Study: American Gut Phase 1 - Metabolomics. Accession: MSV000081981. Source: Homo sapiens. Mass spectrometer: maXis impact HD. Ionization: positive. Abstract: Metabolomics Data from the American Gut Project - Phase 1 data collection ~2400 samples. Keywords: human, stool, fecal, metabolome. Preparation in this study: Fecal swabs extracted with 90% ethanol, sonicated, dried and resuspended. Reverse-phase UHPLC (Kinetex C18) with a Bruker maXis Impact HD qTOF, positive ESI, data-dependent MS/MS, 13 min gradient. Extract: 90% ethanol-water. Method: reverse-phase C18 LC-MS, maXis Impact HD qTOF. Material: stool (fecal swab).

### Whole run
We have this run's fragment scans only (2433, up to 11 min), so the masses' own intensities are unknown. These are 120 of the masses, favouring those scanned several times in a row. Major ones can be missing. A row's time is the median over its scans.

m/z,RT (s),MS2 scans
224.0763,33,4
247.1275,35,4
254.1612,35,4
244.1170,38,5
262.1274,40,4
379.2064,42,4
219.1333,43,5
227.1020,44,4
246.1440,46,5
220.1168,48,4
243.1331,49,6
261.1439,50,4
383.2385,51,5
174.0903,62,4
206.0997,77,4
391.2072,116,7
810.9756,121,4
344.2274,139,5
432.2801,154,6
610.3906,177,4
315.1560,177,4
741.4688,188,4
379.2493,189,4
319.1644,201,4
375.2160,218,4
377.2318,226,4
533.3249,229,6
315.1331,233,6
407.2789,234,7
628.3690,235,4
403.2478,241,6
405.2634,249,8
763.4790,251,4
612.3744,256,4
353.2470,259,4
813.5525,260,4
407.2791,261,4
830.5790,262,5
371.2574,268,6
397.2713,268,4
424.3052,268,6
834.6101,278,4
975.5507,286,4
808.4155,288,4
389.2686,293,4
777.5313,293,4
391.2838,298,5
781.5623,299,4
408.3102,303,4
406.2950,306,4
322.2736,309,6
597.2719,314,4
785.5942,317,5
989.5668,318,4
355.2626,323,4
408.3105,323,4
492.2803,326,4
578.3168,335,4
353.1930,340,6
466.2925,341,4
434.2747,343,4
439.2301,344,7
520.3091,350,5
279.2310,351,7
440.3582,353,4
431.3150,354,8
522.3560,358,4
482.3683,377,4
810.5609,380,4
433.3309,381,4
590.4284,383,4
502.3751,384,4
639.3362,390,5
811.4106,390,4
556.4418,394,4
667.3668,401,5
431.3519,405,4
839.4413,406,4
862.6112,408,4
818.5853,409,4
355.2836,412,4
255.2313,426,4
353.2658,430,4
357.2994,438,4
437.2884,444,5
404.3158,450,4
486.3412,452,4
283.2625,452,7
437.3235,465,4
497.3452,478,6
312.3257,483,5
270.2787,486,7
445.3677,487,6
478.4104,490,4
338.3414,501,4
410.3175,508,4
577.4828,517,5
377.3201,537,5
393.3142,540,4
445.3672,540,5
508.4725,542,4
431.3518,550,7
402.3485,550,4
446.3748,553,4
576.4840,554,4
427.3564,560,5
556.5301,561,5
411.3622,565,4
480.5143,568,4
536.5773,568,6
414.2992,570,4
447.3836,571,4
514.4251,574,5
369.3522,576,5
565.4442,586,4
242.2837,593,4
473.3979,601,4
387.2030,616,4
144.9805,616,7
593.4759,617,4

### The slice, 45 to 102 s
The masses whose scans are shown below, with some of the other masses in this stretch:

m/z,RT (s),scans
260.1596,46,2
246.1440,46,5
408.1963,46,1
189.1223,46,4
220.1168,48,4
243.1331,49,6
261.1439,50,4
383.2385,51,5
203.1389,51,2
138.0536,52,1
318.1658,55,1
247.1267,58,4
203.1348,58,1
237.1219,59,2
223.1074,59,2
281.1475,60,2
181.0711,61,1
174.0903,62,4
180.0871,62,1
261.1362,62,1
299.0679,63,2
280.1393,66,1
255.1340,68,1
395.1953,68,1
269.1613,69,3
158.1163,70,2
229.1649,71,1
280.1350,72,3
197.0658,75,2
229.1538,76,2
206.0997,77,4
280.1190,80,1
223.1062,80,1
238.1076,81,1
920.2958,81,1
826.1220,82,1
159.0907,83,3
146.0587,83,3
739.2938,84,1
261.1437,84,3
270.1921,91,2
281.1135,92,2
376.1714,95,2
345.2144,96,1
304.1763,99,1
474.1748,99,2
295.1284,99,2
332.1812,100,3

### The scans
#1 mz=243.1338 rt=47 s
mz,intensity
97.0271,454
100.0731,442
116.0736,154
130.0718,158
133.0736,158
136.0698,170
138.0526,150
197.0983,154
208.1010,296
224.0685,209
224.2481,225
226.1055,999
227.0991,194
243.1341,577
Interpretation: Ion C11H19N2O4+, likely [M+H]+ of C11H18N2O4; structure open.

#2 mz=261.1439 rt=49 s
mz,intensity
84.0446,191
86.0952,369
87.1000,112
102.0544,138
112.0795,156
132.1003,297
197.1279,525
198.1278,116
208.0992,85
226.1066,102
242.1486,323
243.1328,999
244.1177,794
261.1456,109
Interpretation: Ion C11H21N2O5+, likely [M+H]+ of C11H20N2O5; structure open. Likely class: Carboxylic acids and derivatives.
Peak formulas, by exact mass: 84.0446 = C4H6NO+; 86.0952 = C5H12N+; 102.0544 = C4H8NO2+; 132.1003 = C6H14NO2+; 197.1279 = C10H17N2O2+; 226.1066 = C11H16NO4+; 243.1328 = C11H19N2O4+; 244.1177 = C11H18NO5+; 261.1456 = C11H21N2O5+ (precursor)
Structure candidates for C11H20N2O5 [M+H]+, most likely first: 0.28 gamma-Glutamylleucine, CC(C)CC(NC(=O)CCC(N)C(=O)O)C(=O)O; 0.03 Glu-Leu, CC(C)CC(NC(=O)C(N)CCC(=O)O)C(=O)O; 0.69 other

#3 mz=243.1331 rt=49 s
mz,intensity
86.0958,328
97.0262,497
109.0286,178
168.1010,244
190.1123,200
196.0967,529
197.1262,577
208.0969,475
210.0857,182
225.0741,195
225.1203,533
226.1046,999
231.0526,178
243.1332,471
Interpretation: Elutes with scan 2, and the two masses fit one molecule, C11H20N2O5, as [M+H]+ there and [M+H-H2O]+ here. The ion is then C11H19N2O4+.
Peak formulas, by exact mass: 86.0958 = C5H12N+; 109.0286 = C6H5O2+; 168.1010 = C9H14NO2+; 196.0967 = C10H14NO3+; 197.1262 = C10H17N2O2+; 208.0969 = C11H14NO3+; 210.0857 = C11H14O4+•; 225.1203 = C11H17N2O3+; 226.1046 = C11H16NO4+; 243.1332 = C11H19N2O4+ (precursor)

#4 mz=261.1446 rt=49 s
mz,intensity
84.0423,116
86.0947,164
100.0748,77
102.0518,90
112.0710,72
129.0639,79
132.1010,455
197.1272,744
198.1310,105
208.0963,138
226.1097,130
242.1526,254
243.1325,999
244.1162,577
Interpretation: Ion C11H21N2O5+, likely [M+H]+ of C11H20N2O5; structure open. Likely class: Carboxylic acids and derivatives.
Peak formulas, by exact mass: 86.0947 = C5H12N+; 100.0748 = C5H10NO+; 129.0639 = C5H9N2O2+; 132.1010 = C6H14NO2+; 197.1272 = C10H17N2O2+; 208.0963 = C11H14NO3+; 243.1325 = C11H19N2O4+; 244.1162 = C11H18NO5+

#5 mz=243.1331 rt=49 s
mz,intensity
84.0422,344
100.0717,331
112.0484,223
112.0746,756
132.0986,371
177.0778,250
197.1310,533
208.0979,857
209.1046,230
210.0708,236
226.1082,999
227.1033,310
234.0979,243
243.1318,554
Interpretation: Elutes with scan 2, and the two masses fit one molecule, C11H20N2O5, as [M+H]+ there and [M+H-H2O]+ here. That would make the ion C11H19N2O4+.

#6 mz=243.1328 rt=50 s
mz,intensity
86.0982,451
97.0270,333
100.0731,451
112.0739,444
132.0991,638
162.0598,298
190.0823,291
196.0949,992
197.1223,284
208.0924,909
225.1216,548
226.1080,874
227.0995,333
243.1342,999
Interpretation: Comes out with scan 2, and the two masses fit one molecule, C11H20N2O5, as [M+H]+ there and [M+H-H2O]+ here. The ion is then C11H19N2O4+.

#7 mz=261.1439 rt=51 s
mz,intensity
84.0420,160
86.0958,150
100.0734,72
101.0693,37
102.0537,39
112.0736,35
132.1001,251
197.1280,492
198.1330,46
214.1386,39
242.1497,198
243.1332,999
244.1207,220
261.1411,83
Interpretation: Ion C11H21N2O5+, likely [M+H]+ of C11H20N2O5; structure open. Likely class: Carboxylic acids and derivatives.
Peak formulas, by exact mass: 86.0958 = C5H12N+; 132.1001 = C6H14NO2+; 197.1280 = C10H17N2O2+; 243.1332 = C11H19N2O4+; 261.1411 = C11H21N2O5+ (precursor)
Structure candidates for C11H20N2O5 [M+H]+, most likely first: 0.17 Glu-Leu, CC(C)CC(NC(=O)C(N)CCC(=O)O)C(=O)O; 0.14 glutamylisoleucine, CCC(C)C(NC(=O)C(N)CCC(=O)O)C(=O)O; 0.05 gamma-Glutamylleucine, CC(C)CC(NC(=O)CCC(N)C(=O)O)C(=O)O; 0.64 other

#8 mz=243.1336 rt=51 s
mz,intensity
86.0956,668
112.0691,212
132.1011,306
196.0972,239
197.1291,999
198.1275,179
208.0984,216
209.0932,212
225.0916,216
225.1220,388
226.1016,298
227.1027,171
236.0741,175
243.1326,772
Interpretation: Appears at about the same time as scan 2, and the two masses fit one molecule, C11H20N2O5, as [M+H]+ there and [M+H-H2O]+ here. So this ion is probably C11H19N2O4+.

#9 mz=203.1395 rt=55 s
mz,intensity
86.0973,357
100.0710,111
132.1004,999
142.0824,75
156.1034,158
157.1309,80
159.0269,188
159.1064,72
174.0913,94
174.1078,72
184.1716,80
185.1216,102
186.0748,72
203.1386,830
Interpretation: Ion C9H19N2O3+, likely [M+H]+ of C9H18N2O3; structure open. Likely class: Carboxylic acids and derivatives.
Peak formulas, by exact mass: 132.1004 = C6H14NO2+; 203.1386 = C9H19N2O3+ (precursor)

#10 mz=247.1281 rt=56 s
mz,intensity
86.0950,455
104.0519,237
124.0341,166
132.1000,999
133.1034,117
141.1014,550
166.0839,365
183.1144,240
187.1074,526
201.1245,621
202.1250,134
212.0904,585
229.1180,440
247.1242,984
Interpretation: Neutral losses: H2O + NH3 to 212.0904. Small ions: 86.0950 C5H12N+. Often a marker: 86.0950 (leucine or isoleucine immonium); isomers are possible.

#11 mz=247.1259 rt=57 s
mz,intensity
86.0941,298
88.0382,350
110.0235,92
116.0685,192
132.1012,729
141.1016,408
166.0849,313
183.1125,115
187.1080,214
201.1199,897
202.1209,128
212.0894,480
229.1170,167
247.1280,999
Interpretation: Neutral losses: CH2O2 to 201.1199. Small ions: 88.0382 C3H6NO2+.

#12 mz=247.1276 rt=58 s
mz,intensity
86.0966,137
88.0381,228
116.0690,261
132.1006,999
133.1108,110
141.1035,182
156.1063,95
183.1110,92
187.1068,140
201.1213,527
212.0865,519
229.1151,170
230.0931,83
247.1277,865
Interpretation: Tentatively aspartylleucine, CC(C)CC(NC(=O)C(N)CC(=O)O)C(=O)O or a related isomer (C10H18N2O5, [M+H]+). Likely class: Carboxylic acids and derivatives.
Peak formulas, by exact mass: 86.0966 = C5H12N+; 88.0381 = C3H6NO2+; 116.0690 = C5H10NO2+; 132.1006 = C6H14NO2+; 183.1110 = C9H15N2O2+; 187.1068 = C8H15N2O3+; 201.1213 = C9H17N2O3+; 229.1151 = C10H17N2O4+; 247.1277 = C10H19N2O5+ (precursor)

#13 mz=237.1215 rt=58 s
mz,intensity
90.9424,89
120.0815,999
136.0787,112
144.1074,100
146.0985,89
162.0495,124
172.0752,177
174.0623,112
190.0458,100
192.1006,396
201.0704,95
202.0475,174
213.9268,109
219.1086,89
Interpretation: Composition C12H17N2O3+; not identified further. This scan alone may not settle the call.

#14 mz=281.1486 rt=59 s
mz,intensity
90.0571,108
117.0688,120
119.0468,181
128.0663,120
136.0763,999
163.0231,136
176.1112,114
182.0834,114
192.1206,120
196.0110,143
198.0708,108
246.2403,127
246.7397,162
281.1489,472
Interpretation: Composition C14H21N2O4+; not identified further. This scan alone may not settle the call.

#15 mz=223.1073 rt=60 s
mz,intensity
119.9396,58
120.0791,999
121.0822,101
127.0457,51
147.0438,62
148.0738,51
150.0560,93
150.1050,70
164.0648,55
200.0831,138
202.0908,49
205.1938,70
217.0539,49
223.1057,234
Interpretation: Tentative composition C11H15N2O3+.
Peak formulas, by exact mass: 120.0791 = C8H10N+; 147.0438 = C9H7O2+; 148.0738 = C9H10NO+; 223.1057 = C11H15N2O3+ (precursor)

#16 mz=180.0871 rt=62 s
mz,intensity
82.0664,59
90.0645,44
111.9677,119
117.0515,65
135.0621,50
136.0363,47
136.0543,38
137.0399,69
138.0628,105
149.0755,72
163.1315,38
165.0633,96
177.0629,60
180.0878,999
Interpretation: Unknown.

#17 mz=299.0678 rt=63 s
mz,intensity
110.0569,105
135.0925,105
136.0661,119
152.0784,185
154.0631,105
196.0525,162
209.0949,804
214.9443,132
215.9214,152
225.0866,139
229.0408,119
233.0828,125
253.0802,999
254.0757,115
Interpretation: No confident match or formula.

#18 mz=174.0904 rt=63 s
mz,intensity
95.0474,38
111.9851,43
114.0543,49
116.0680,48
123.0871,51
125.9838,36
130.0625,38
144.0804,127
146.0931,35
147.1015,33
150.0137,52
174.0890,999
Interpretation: Tentative composition C11H12NO+.

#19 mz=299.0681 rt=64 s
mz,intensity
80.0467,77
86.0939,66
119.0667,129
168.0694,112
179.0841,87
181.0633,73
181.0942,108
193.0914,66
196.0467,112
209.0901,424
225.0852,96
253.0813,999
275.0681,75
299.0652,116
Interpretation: Ranked ion formulas (unconfirmed): C12H15N2O5S+ 0.14.

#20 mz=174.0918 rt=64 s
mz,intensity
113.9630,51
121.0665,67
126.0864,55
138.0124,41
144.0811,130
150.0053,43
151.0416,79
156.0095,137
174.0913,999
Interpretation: Tentative composition C11H12NO+. This scan alone may not settle the call.

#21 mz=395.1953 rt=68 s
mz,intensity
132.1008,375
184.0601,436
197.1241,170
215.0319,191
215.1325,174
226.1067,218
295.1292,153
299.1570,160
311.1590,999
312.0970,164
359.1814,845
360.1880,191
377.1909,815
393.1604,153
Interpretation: Tentative composition C23H27N2O4+. Some main peaks are unassigned, so the spectrum may be mixed.

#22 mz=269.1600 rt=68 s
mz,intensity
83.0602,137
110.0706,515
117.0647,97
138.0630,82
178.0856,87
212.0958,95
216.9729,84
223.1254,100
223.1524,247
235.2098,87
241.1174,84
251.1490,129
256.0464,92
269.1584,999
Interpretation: Ion C12H21N4O3+, likely [M+H]+ of C12H20N4O3; structure open.

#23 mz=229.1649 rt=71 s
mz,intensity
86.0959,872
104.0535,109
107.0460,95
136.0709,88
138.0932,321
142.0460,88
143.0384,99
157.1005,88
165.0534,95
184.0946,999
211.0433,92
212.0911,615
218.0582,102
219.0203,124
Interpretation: Small ions: 86.0959 C5H12N+. Often a marker: 86.0959 (leucine or isoleucine immonium); isomers are possible.

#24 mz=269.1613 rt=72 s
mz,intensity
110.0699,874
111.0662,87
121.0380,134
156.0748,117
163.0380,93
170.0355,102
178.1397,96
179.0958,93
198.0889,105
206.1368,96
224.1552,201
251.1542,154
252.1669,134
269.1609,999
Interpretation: Tentatively Histidinyl-Isoleucine, CCC(C)C(NC(=O)C(N)Cc1c[nH]cn1)C(=O)O or a related isomer (C12H20N4O3, [M+H]+). Likely class: Carboxylic acids and derivatives.
Peak formulas, by exact mass: 110.0699 = C5H8N3+; 111.0662 = C4H7N4+; 121.0380 = C6H5N2O+; 156.0748 = C6H10N3O2+; 269.1609 = C12H21N4O3+ (precursor)
Structure candidates for C12H20N4O3 [M+H]+, most likely first: 0.22 Histidinyl-Isoleucine, CCC(C)C(NC(=O)C(N)Cc1c[nH]cn1)C(=O)O; 0.16 Histidinyl-Leucine, CC(C)CC(NC(=O)C(N)Cc1c[nH]cn1)C(=O)O; 0.62 other

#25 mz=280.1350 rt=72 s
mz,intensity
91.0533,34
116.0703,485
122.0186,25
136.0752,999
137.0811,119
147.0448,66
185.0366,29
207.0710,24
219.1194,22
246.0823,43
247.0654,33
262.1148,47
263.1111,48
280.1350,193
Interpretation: Ranked ion formulas (unconfirmed): C15H22NO2S+ 0.40. Small ions: 116.0703 C5H10NO2+.

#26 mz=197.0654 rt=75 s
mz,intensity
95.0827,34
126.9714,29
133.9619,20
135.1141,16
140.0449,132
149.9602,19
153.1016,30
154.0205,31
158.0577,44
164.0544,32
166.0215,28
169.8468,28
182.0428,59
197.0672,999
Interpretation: [M+H]+ of C7H8N4O3; best candidate, uncertain: 1,7-dimethyluric acid, Cn1c(=O)[nH]c2[nH]c(=O)n(C)c2c1=O.

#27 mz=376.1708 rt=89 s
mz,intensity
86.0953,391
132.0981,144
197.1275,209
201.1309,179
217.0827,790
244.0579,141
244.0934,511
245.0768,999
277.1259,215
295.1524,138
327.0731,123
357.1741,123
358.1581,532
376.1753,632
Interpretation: Neutral losses: H2O to 358.1581. Small ions: 86.0953 C5H12N+. Often a marker: 86.0953 (leucine or isoleucine immonium); isomers are possible.

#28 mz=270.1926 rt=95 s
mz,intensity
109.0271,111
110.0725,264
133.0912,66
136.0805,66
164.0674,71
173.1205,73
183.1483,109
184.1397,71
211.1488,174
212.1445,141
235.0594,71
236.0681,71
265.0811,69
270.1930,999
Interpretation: Unassigned.

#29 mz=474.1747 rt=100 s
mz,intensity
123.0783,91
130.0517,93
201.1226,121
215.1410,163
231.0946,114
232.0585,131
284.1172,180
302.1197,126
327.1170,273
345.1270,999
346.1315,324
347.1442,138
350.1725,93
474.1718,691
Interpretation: [M+H]+ of C20H23N7O7; best candidate, uncertain: Folinic acid, Nc1nc(=O)c2c([nH]1)NCC(CNc1ccc(C(=O)NC(CCC(=O)O)C(=O)O)cc1)N2C=O.
Peak formulas, by exact mass: 201.1226 = C9H17N2O3+; 215.1410 = C15H19O+; 345.1270 = C15H17N6O4+; 350.1725 = C18H20N7O+; 474.1718 = C20H24N7O7+ (precursor)
Structure candidates for C20H23N7O7 [M+H]+, most likely first: 0.58 Folinic acid, Nc1nc(=O)c2c([nH]1)NCC(CNc1ccc(C(=O)NC(CCC(=O)O)C(=O)O)cc1)N2C=O; 0.42 other

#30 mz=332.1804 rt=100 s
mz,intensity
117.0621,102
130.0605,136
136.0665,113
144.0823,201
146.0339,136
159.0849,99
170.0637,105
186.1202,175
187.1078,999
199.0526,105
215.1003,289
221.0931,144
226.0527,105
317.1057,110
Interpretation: Tentative composition C14H26N3O6+.
Peak formulas, by exact mass: 130.0605 = C4H8N3O2+; 146.0339 = C7H4N3O+; 170.0637 = C4H12NO6+; 187.1078 = C8H15N2O3+; 215.1003 = C9H15N2O4+

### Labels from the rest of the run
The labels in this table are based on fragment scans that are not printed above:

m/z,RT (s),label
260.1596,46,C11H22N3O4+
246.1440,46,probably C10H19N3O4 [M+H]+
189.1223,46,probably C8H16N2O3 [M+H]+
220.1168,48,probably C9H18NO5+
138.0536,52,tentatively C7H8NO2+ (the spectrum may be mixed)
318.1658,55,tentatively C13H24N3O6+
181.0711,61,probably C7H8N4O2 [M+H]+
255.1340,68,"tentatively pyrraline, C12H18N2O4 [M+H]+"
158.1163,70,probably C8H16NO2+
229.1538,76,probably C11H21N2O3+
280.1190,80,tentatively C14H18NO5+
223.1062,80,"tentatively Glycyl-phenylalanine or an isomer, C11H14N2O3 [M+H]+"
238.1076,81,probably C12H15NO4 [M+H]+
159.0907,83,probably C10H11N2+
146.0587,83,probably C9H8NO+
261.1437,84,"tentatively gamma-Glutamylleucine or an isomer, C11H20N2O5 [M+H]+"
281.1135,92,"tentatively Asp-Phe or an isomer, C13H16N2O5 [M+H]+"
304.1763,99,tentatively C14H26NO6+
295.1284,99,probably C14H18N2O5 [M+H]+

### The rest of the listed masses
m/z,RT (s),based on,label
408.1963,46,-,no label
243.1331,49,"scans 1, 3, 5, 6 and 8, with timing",probably [M+H-H2O]+ of the molecule that gives 261.1439 (C11H20N2O5)
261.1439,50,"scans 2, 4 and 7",probably C11H20N2O5 [M+H]+
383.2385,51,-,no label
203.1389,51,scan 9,probably C9H18N2O3 [M+H]+
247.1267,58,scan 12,"tentatively aspartylleucine or an isomer, C10H18N2O5 [M+H]+"
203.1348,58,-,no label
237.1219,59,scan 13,probably C12H17N2O3+
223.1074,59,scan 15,tentatively C11H15N2O3+
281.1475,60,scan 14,probably C14H21N2O4+
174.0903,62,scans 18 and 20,tentatively C11H12NO+
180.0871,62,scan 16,no label
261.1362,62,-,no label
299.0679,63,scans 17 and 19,no label
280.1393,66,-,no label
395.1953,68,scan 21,tentatively C23H27N2O4+ (the spectrum may be mixed)
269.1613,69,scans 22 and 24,"tentatively Histidinyl-Isoleucine or an isomer, C12H20N4O3 [M+H]+"
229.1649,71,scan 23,no label
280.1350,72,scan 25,no label
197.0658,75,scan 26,"tentatively 1,7-dimethyluric acid, C7H8N4O3 [M+H]+"
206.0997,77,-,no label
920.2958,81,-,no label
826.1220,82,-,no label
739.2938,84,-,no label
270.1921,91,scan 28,no label
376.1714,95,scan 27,no label
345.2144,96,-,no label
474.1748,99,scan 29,"tentatively Folinic acid, C20H23N7O7 [M+H]+"
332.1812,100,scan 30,tentatively C14H26N3O6+

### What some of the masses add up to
- At 50 s, 2 masses probably come from one molecule, C11H20N2O5: 261.1439 [M+H]+ and 243.1331 [M+H-H2O]+.